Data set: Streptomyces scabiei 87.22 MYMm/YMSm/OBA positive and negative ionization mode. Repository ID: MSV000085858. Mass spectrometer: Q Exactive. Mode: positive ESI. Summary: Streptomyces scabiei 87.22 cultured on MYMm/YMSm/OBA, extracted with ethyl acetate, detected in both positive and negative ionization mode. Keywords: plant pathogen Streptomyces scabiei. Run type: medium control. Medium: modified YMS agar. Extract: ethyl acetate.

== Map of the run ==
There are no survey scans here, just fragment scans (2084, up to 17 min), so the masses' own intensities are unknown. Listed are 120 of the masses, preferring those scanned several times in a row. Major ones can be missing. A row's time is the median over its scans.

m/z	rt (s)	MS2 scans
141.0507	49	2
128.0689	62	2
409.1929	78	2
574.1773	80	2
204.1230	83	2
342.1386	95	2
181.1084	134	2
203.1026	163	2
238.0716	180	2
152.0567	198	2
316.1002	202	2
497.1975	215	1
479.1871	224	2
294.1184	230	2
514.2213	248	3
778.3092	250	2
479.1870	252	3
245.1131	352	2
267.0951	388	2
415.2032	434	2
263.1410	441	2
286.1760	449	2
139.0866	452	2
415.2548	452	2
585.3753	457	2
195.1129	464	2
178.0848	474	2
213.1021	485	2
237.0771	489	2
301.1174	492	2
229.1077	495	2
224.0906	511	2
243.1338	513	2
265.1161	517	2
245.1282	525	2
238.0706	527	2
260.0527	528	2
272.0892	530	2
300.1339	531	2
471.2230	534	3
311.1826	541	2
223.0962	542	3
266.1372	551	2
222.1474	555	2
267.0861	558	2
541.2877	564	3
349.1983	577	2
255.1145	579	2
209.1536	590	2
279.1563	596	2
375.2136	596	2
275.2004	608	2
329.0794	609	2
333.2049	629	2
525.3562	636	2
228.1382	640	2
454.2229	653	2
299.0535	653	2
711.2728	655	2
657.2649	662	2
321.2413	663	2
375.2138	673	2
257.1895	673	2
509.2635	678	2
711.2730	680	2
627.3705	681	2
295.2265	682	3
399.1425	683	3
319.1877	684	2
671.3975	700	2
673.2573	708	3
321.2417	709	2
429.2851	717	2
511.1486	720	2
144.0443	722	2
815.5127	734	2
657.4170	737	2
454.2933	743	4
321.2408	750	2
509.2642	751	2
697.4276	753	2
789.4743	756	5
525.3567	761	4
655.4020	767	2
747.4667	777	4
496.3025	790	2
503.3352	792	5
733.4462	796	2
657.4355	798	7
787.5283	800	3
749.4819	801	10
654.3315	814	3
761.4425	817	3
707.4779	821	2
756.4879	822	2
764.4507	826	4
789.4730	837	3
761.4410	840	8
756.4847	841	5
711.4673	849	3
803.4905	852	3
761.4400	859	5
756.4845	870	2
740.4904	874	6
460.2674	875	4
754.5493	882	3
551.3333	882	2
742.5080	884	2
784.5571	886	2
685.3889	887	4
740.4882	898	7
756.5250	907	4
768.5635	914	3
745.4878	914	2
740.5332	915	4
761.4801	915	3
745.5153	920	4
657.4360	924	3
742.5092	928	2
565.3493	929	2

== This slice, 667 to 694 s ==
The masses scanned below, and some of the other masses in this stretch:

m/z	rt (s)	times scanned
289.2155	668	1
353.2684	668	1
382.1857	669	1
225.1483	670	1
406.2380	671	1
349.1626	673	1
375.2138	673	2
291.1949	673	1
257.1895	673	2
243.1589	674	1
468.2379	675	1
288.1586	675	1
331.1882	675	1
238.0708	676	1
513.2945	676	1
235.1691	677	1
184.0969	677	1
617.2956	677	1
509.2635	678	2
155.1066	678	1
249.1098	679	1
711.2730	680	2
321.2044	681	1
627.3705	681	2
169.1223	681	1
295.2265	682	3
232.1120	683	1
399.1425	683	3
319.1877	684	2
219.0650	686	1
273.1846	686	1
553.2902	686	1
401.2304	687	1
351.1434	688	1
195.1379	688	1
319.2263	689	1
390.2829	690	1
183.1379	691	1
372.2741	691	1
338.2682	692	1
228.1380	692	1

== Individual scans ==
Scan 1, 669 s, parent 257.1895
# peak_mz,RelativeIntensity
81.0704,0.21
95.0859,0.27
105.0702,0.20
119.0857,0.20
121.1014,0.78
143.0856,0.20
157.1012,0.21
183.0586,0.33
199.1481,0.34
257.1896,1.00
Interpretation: By mass alone: 157.1012 C12H13+, 143.0856 C11H11+, 121.1014 C9H13+, 119.0857 C9H11+, 105.0702 C8H9+, 95.0859 C7H11+, 81.0704 C6H9+. Formula: undetermined. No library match.

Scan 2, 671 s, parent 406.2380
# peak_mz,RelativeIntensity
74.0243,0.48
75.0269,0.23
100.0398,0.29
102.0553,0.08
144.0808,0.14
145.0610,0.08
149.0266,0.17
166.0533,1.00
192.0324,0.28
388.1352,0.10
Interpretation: By mass alone: 145.0610 C5H9N2O3+, 144.0808 C10H10N+, 102.0553 C4H8NO2+, 100.0398 C4H6NO2+. Formula: undetermined. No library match.

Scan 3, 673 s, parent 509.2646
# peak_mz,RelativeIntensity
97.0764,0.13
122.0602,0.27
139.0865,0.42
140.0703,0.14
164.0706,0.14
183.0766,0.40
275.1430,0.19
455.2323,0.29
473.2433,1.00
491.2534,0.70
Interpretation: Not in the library, but it fragments like a known compound (CC(=O)C1C(C)CC2C1C=CC1C3CC=CC(=O)NCCCc4[nH]c(O)c(c4O)C(=O)C=CC3CC12) offset by +15.9949 = +O. That gives C29H36N2O6 ([M+H]+). The formula is firmer than the structure.
Annotated peaks: 491.2534: C29H35N2O5+ (H2O lost); 473.2433: C29H33N2O4+ (2 H2O lost); 455.2323: C29H31N2O3+ (3 H2O lost); 183.0766: C8H11N2O3+; 164.0706: C9H10NO2+; 140.0703: C7H10NO2+; 139.0865: C7H11N2O+; 122.0602: C7H8NO+; 97.0764: C5H9N2+

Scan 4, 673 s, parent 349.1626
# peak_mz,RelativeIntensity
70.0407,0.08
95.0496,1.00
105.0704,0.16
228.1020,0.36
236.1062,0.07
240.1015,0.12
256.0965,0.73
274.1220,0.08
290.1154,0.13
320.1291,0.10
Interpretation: By mass alone: 105.0704 C8H9+, 95.0496 C6H7O+. Formula: undetermined. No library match.

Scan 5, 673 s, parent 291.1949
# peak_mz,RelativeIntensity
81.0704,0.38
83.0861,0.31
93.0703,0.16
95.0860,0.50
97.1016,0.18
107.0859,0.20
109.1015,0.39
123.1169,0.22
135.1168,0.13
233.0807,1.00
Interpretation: Composition C18H27O3+; not identified further. A better scan would help confirm this. (p = 0.92).
Annotated peaks: 135.1168: C10H15+; 123.1169: C9H15+; 109.1015: C8H13+; 107.0859: C8H11+; 97.1016: C7H13+; 95.0860: C7H11+; 93.0703: C7H9+; 83.0861: C6H11+; 81.0704: C6H9+

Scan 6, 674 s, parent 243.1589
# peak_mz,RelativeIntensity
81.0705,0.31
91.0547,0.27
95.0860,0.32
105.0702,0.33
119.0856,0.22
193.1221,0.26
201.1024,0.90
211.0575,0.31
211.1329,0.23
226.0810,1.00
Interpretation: Neutral losses: CH4O to 211.1329. By mass alone: 95.0860 C7H11+, 81.0705 C6H9+. Formula: undetermined. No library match.

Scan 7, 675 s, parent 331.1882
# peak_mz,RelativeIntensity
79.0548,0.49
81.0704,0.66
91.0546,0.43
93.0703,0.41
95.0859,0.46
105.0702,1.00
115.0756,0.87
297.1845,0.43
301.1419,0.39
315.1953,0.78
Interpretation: Ion formula probably C18H28NaO4+. (p = 0.58).
Annotated peaks: 301.1419: C16H22NaO4+ (C2H6 lost); 115.0756: C6H11O2+; 105.0702: C8H9+; 95.0859: C7H11+; 93.0703: C7H9+; 91.0546: C7H7+; 81.0704: C6H9+; 79.0548: C6H7+

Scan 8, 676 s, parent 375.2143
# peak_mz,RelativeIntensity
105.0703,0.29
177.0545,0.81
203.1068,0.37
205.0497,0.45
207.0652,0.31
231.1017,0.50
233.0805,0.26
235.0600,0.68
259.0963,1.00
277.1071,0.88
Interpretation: Reads as calcium adduct ion (CaC14H36N2O5Na+). (p = 0.61)

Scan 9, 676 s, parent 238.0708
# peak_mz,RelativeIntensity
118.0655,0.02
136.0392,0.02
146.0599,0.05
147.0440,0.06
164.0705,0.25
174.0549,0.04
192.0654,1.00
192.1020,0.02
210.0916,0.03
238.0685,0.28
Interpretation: Ion C11H12NO5+, likely [M+H]+ of C11H11NO5; structure open. (p = 0.71).
Annotated peaks: 238.0685: C11H12NO5+ precursor; 192.0654: C10H10NO3+ (CH2O2 lost); 174.0549: C10H8NO2+ (CH2O2 + H2O lost); 164.0705: C9H10NO2+ (C2H2O3 lost); 147.0440: C9H7O2+ (C2H5NO3 lost); 146.0599: C9H8NO+ (C2H4O4 lost)
Possible structures (probability): O=C(CN1C(=O)CCC1C(=O)O)c1ccco1 as [M+H]+ (0.22); 2-[[2-(furan-2-yl)-2-oxoethyl]amino]pentanedioic acid, O=C(O)CCC(NCC(=O)c1ccco1)C(=O)O as [M+H-H2O]+ (0.11); other (0.67)

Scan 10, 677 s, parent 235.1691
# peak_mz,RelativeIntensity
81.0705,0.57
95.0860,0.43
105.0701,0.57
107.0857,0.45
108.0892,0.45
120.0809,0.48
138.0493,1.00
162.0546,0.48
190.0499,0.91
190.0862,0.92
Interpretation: By mass alone: 107.0857 C8H11+, 105.0701 C8H9+, 95.0860 C7H11+, 81.0705 C6H9+. Formula: undetermined. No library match.

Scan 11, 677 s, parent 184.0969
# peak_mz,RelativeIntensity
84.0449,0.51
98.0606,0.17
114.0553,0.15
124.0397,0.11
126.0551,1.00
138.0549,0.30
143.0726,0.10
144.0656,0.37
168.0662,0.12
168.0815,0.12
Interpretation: Composition C9H14NO3+; not identified further. (p = 0.99).
Annotated peaks: 168.0662: C8H10NO3+ (CH4 lost); 144.0656: C6H10NO3+ (C3H4 lost); 138.0549: C7H8NO2+ (C2H6O lost); 126.0551: C6H8NO2+ (C3H6O lost); 124.0397: C6H6NO2+ (C3H8O lost); 114.0553: C5H8NO2+ (C4H6O lost); 98.0606: C5H8NO+ (C4H6O2 lost); 84.0449: C4H6NO+

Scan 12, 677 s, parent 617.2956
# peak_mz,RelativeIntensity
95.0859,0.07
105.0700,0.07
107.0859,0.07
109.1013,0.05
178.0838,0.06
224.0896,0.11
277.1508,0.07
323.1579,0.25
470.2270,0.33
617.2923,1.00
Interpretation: Ion C32H42N4NaO7+, likely [M+Na]+ of C32H42N4O7; structure open. (p = 0.96).
Annotated peaks: 617.2923: C32H42N4NaO7+ precursor; 470.2270: C23H33N3NaO6+; 323.1579: C14H24N2NaO5+; 277.1508: C10H21N4O5+; 224.0896: C9H15NNaO4+; 178.0838: C8H13NNaO2+; 109.1013: C8H13+; 107.0859: C8H11+; 105.0700: C8H9+; 95.0859: C7H11+

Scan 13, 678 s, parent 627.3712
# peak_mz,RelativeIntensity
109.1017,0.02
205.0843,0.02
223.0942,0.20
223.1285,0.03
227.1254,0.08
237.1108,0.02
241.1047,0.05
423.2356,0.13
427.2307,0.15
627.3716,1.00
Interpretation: By mass alone: 109.1017 C8H13+. Formula: undetermined. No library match.

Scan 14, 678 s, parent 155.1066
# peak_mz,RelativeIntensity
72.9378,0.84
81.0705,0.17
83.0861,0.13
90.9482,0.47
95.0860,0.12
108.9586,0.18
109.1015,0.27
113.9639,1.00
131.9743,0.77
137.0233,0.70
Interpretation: Ion C9H15O2+, likely [M+H]+ of C9H14O2; structure open. Much of the strong signal is not assigned to this ion.

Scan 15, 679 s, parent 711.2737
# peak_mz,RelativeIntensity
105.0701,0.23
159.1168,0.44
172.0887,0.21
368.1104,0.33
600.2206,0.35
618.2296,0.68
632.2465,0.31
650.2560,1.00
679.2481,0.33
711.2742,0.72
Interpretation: Neutral losses: CH4O to 679.2481. By mass alone: 159.1168 C12H15+, 105.0701 C8H9+. Formula: undetermined. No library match.

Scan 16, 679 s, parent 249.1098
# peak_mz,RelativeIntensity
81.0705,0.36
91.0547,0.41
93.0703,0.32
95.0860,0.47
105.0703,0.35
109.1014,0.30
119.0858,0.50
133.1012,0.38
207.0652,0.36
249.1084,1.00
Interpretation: By mass alone: 133.1012 C10H13+, 119.0858 C9H11+, 109.1014 C8H13+, 105.0703 C8H9+, 95.0860 C7H11+, 93.0703 C7H9+, 91.0547 C7H7+, 81.0705 C6H9+. Formula: undetermined. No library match.

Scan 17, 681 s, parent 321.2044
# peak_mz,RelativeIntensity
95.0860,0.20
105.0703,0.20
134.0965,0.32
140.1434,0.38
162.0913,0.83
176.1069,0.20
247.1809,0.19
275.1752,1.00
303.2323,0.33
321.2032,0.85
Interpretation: By mass alone: 140.1434 C9H18N+, 134.0965 C9H12N+, 105.0703 C8H9+, 95.0860 C7H11+. Formula: undetermined. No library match.

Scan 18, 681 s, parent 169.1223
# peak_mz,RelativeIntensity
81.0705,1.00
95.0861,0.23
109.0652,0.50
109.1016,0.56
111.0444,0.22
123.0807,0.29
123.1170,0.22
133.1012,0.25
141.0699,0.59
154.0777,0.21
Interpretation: Neutral losses: 2 H2O to 133.1012, CH2O2 to 123.1170, C2H6O to 123.0807, C2H4O2 to 109.1016. By mass alone: 123.1170 C9H15+, 123.0807 C8H11O+, 111.0444 C6H7O2+, 109.1016 C8H13+, 109.0652 C7H9O+, 95.0861 C7H11+, 81.0705 C6H9+. Formula: undetermined. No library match.

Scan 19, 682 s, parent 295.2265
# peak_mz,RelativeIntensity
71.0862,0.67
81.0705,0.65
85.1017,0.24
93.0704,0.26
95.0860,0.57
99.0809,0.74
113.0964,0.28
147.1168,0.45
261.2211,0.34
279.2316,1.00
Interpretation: Composition C18H31O3+; not identified further. (p = 1.00).
Annotated peaks: 147.1168: C11H15+; 113.0964: C7H13O+; 99.0809: C6H11O+; 95.0860: C7H11+; 93.0704: C7H9+; 85.1017: C6H13+; 81.0705: C6H9+; 71.0862: C5H11+

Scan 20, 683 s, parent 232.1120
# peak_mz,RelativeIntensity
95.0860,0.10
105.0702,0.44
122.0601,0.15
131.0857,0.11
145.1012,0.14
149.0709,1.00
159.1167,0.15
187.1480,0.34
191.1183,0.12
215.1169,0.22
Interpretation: By mass alone: 95.0860 C7H11+. Formula: undetermined. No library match.

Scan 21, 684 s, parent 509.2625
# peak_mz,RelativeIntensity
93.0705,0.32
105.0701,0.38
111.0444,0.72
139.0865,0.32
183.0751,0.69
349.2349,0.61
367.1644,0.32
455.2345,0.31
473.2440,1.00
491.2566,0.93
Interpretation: By mass alone: 139.0865 C7H11N2O+, 111.0444 C6H7O2+, 105.0701 C8H9+, 93.0705 C7H9+. Formula: undetermined. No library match.

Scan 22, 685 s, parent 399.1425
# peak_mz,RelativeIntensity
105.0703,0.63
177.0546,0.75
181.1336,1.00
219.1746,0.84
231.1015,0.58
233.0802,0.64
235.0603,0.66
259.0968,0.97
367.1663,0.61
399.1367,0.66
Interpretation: By mass alone: 105.0703 C8H9+. Formula: undetermined. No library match.

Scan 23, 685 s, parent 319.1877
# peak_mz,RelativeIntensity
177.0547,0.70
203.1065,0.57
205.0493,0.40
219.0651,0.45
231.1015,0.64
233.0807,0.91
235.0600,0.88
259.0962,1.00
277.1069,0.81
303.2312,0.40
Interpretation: Formula: undetermined. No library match.

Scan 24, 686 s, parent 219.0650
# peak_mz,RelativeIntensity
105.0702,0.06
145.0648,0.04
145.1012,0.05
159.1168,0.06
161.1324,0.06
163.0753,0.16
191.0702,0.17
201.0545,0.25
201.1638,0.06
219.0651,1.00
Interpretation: Composition C12H11O4+; not identified further. (p = 1.00).
Annotated peaks: 219.0651: C12H11O4+ precursor; 201.0545: C12H9O3+ (H2O lost); 191.0702: C11H11O3+ (CO lost); 163.0753: C10H11O2+ (C2O2 lost); 145.0648: C10H9O+ (C2H2O3 lost); 105.0702: C8H9+

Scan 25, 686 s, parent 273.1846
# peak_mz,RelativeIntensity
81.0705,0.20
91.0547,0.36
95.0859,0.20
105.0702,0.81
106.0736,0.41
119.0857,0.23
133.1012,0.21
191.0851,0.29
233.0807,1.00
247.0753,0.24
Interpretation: Composition C18H25O2+; not identified further. (p = 0.99).
Annotated peaks: 133.1012: C10H13+; 119.0857: C9H11+; 105.0702: C8H9+; 95.0859: C7H11+; 91.0547: C7H7+; 81.0705: C6H9+

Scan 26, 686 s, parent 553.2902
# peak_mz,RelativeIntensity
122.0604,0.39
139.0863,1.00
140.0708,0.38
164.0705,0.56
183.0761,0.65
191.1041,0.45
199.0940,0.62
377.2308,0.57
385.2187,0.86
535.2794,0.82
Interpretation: Ion formula probably C31H41N2O7+. (p = 0.88).
Annotated peaks: 535.2794: C31H39N2O6+ (H2O lost); 183.0761: C8H11N2O3+; 164.0705: C9H10NO2+; 140.0708: C7H10NO2+; 139.0863: C7H11N2O+; 122.0604: C7H8NO+

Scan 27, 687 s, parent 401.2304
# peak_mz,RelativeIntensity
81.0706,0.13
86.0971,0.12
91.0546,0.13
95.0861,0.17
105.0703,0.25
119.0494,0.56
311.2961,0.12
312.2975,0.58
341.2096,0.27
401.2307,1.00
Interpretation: Neutral losses: C2H4O2 to 341.2096. By mass alone: 105.0703 C8H9+, 95.0861 C7H11+, 91.0546 C7H7+. Formula: undetermined. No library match.

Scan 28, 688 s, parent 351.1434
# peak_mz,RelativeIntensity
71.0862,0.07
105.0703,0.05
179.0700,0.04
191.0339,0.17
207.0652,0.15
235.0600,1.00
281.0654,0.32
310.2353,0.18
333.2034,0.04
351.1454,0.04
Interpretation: Ion C18H23O7+, likely [M+H]+ of C18H22O7; structure open. (p = 1.00). Class: Isocoumarins and derivatives.
Annotated peaks: 351.1454: C18H23O7+ precursor; 281.0654: C13H13O7+ (C5H10 lost); 235.0600: C12H11O5+; 207.0652: C11H11O4+; 191.0339: C10H7O4+; 179.0700: C10H11O3+; 105.0703: C8H9+; 71.0862: C5H11+

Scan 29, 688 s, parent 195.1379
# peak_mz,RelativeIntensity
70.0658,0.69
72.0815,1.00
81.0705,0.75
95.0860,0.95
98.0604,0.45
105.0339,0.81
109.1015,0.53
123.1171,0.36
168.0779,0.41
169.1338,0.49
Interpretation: By mass alone: 123.1171 C9H15+, 109.1015 C8H13+, 95.0860 C7H11+, 81.0705 C6H9+. Formula: undetermined. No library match.

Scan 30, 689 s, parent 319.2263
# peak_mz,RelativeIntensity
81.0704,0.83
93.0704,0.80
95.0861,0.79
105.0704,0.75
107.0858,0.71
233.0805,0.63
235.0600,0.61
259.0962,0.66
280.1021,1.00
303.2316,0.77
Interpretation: Ion C20H31O3+, likely [M+H]+ of C20H30O3; structure open. (p = 0.88).
Annotated peaks: 107.0858: C8H11+; 105.0704: C8H9+; 95.0861: C7H11+; 93.0704: C7H9+; 81.0704: C6H9+

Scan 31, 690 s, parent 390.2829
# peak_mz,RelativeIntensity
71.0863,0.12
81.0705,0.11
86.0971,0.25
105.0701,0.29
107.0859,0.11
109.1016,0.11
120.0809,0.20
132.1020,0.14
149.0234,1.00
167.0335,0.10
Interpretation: By mass alone: 132.1020 C6H14NO2+, 120.0809 C8H10N+, 109.1016 C8H13+, 107.0859 C8H11+, 105.0701 C8H9+, 86.0971 C5H12N+, 81.0705 C6H9+. Formula: undetermined. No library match.

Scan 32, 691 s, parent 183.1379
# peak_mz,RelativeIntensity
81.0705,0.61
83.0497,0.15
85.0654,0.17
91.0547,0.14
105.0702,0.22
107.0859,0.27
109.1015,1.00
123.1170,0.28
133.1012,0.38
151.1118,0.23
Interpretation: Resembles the [M+H-H2O]+ spectrum of 3-hydroxy-4-decenoic acid (CCCCCC=CC(O)CC(=O)O, m/z 169.1223); the precursor differs by +CH2. That gives C11H19O2+. Probably one more CH2 (methylated form or homolog); the site is not known. The formula is firmer than the structure.
Annotated peaks: 151.1118: C10H15O+ (CH4O lost); 133.1012: C10H13+; 123.1170: C9H15+ (C2H4O2 lost); 109.1015: C8H13+ (C3H6O2 lost); 107.0859: C8H11+ (C3H8O2 lost); 105.0702: C8H9+; 91.0547: C7H7+; 85.0654: C5H9O+ (C6H10O lost); 83.0497: C5H7O+; 81.0705: C6H9+

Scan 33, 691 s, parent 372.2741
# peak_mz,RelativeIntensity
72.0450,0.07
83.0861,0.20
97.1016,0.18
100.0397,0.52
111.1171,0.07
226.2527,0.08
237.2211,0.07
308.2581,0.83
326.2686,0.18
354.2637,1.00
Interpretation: Ion C20H38NO5+, likely [M+H]+ of C20H37NO5; structure open. (p = 0.99).
Annotated peaks: 354.2637: C20H36NO4+ (H2O lost); 326.2686: C19H36NO3+ (CH2O2 lost); 308.2581: C19H34NO2+ (CH2O2 + H2O lost); 237.2211: C16H29O+; 226.2527: C15H32N+; 111.1171: C8H15+; 100.0397: C4H6NO2+; 97.1016: C7H13+; 83.0861: C6H11+; 72.0450: C3H6NO+
Possible structures for C20H37NO5 [M+H]+ (probability): CCCCCCCCCCCCCCC(NC(=O)CCC(=O)O)C(=O)O (in silico) (0.18); other (0.82)

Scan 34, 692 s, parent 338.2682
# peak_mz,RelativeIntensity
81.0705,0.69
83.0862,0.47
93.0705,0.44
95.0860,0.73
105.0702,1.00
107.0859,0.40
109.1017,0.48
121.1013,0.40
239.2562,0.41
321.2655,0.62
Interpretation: Composition C20H36NO3+; not identified further. (p = 0.98).
Annotated peaks: 121.1013: C9H13+; 109.1017: C8H13+; 107.0859: C8H11+; 105.0702: C8H9+; 95.0860: C7H11+; 93.0705: C7H9+; 83.0862: C6H11+; 81.0705: C6H9+

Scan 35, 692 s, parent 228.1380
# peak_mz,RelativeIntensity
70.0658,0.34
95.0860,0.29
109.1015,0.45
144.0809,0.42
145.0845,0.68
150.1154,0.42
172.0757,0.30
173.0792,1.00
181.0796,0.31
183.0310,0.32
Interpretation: Ion formula probably C15H18NO+. The call may need more than this one scan. (p = 0.79).
Annotated peaks: 172.0757: C11H10NO+ (C4H8 lost); 144.0809: C10H10N+ (C5H8O lost); 109.1015: C8H13+; 95.0860: C7H11+; 70.0658: C4H8N+

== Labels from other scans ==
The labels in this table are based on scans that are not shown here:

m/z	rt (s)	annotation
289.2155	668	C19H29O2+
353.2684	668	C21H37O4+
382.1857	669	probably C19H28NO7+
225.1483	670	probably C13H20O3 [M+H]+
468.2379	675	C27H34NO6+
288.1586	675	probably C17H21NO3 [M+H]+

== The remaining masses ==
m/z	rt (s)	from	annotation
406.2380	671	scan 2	unlabelled
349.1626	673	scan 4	unlabelled
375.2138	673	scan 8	probably a calcium adduct ion
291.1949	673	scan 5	probably C18H27O3+
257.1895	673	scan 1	unlabelled
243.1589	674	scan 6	unlabelled
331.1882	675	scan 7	tentatively C18H28NaO4+
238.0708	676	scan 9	probably C11H11NO5 [M+H]+
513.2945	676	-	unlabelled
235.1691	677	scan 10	unlabelled
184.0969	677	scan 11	C9H14NO3+
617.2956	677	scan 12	probably C32H42N4O7 [M+Na]+
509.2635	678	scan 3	probably C29H36N2O6 [M+H]+
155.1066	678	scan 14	probably C9H14O2 [M+H]+ (the spectrum may be mixed)
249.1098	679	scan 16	unlabelled
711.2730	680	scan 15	unlabelled
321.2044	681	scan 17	unlabelled
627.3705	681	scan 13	unlabelled
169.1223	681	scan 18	unlabelled
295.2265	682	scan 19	C18H31O3+
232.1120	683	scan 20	unlabelled
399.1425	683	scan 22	unlabelled
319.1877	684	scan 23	unlabelled
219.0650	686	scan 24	C12H11O4+
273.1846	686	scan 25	C18H25O2+
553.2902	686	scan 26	tentatively C31H41N2O7+
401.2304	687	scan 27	unlabelled
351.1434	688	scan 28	probably C18H22O7 [M+H]+
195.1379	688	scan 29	unlabelled
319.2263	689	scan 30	probably C20H30O3 [M+H]+
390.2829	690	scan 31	unlabelled
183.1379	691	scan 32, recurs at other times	C11H19O2+ (perhaps background, or a peak's tail)
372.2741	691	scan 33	probably C20H37NO5 [M+H]+
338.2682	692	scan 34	C20H36NO3+
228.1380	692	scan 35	tentatively C15H18NO+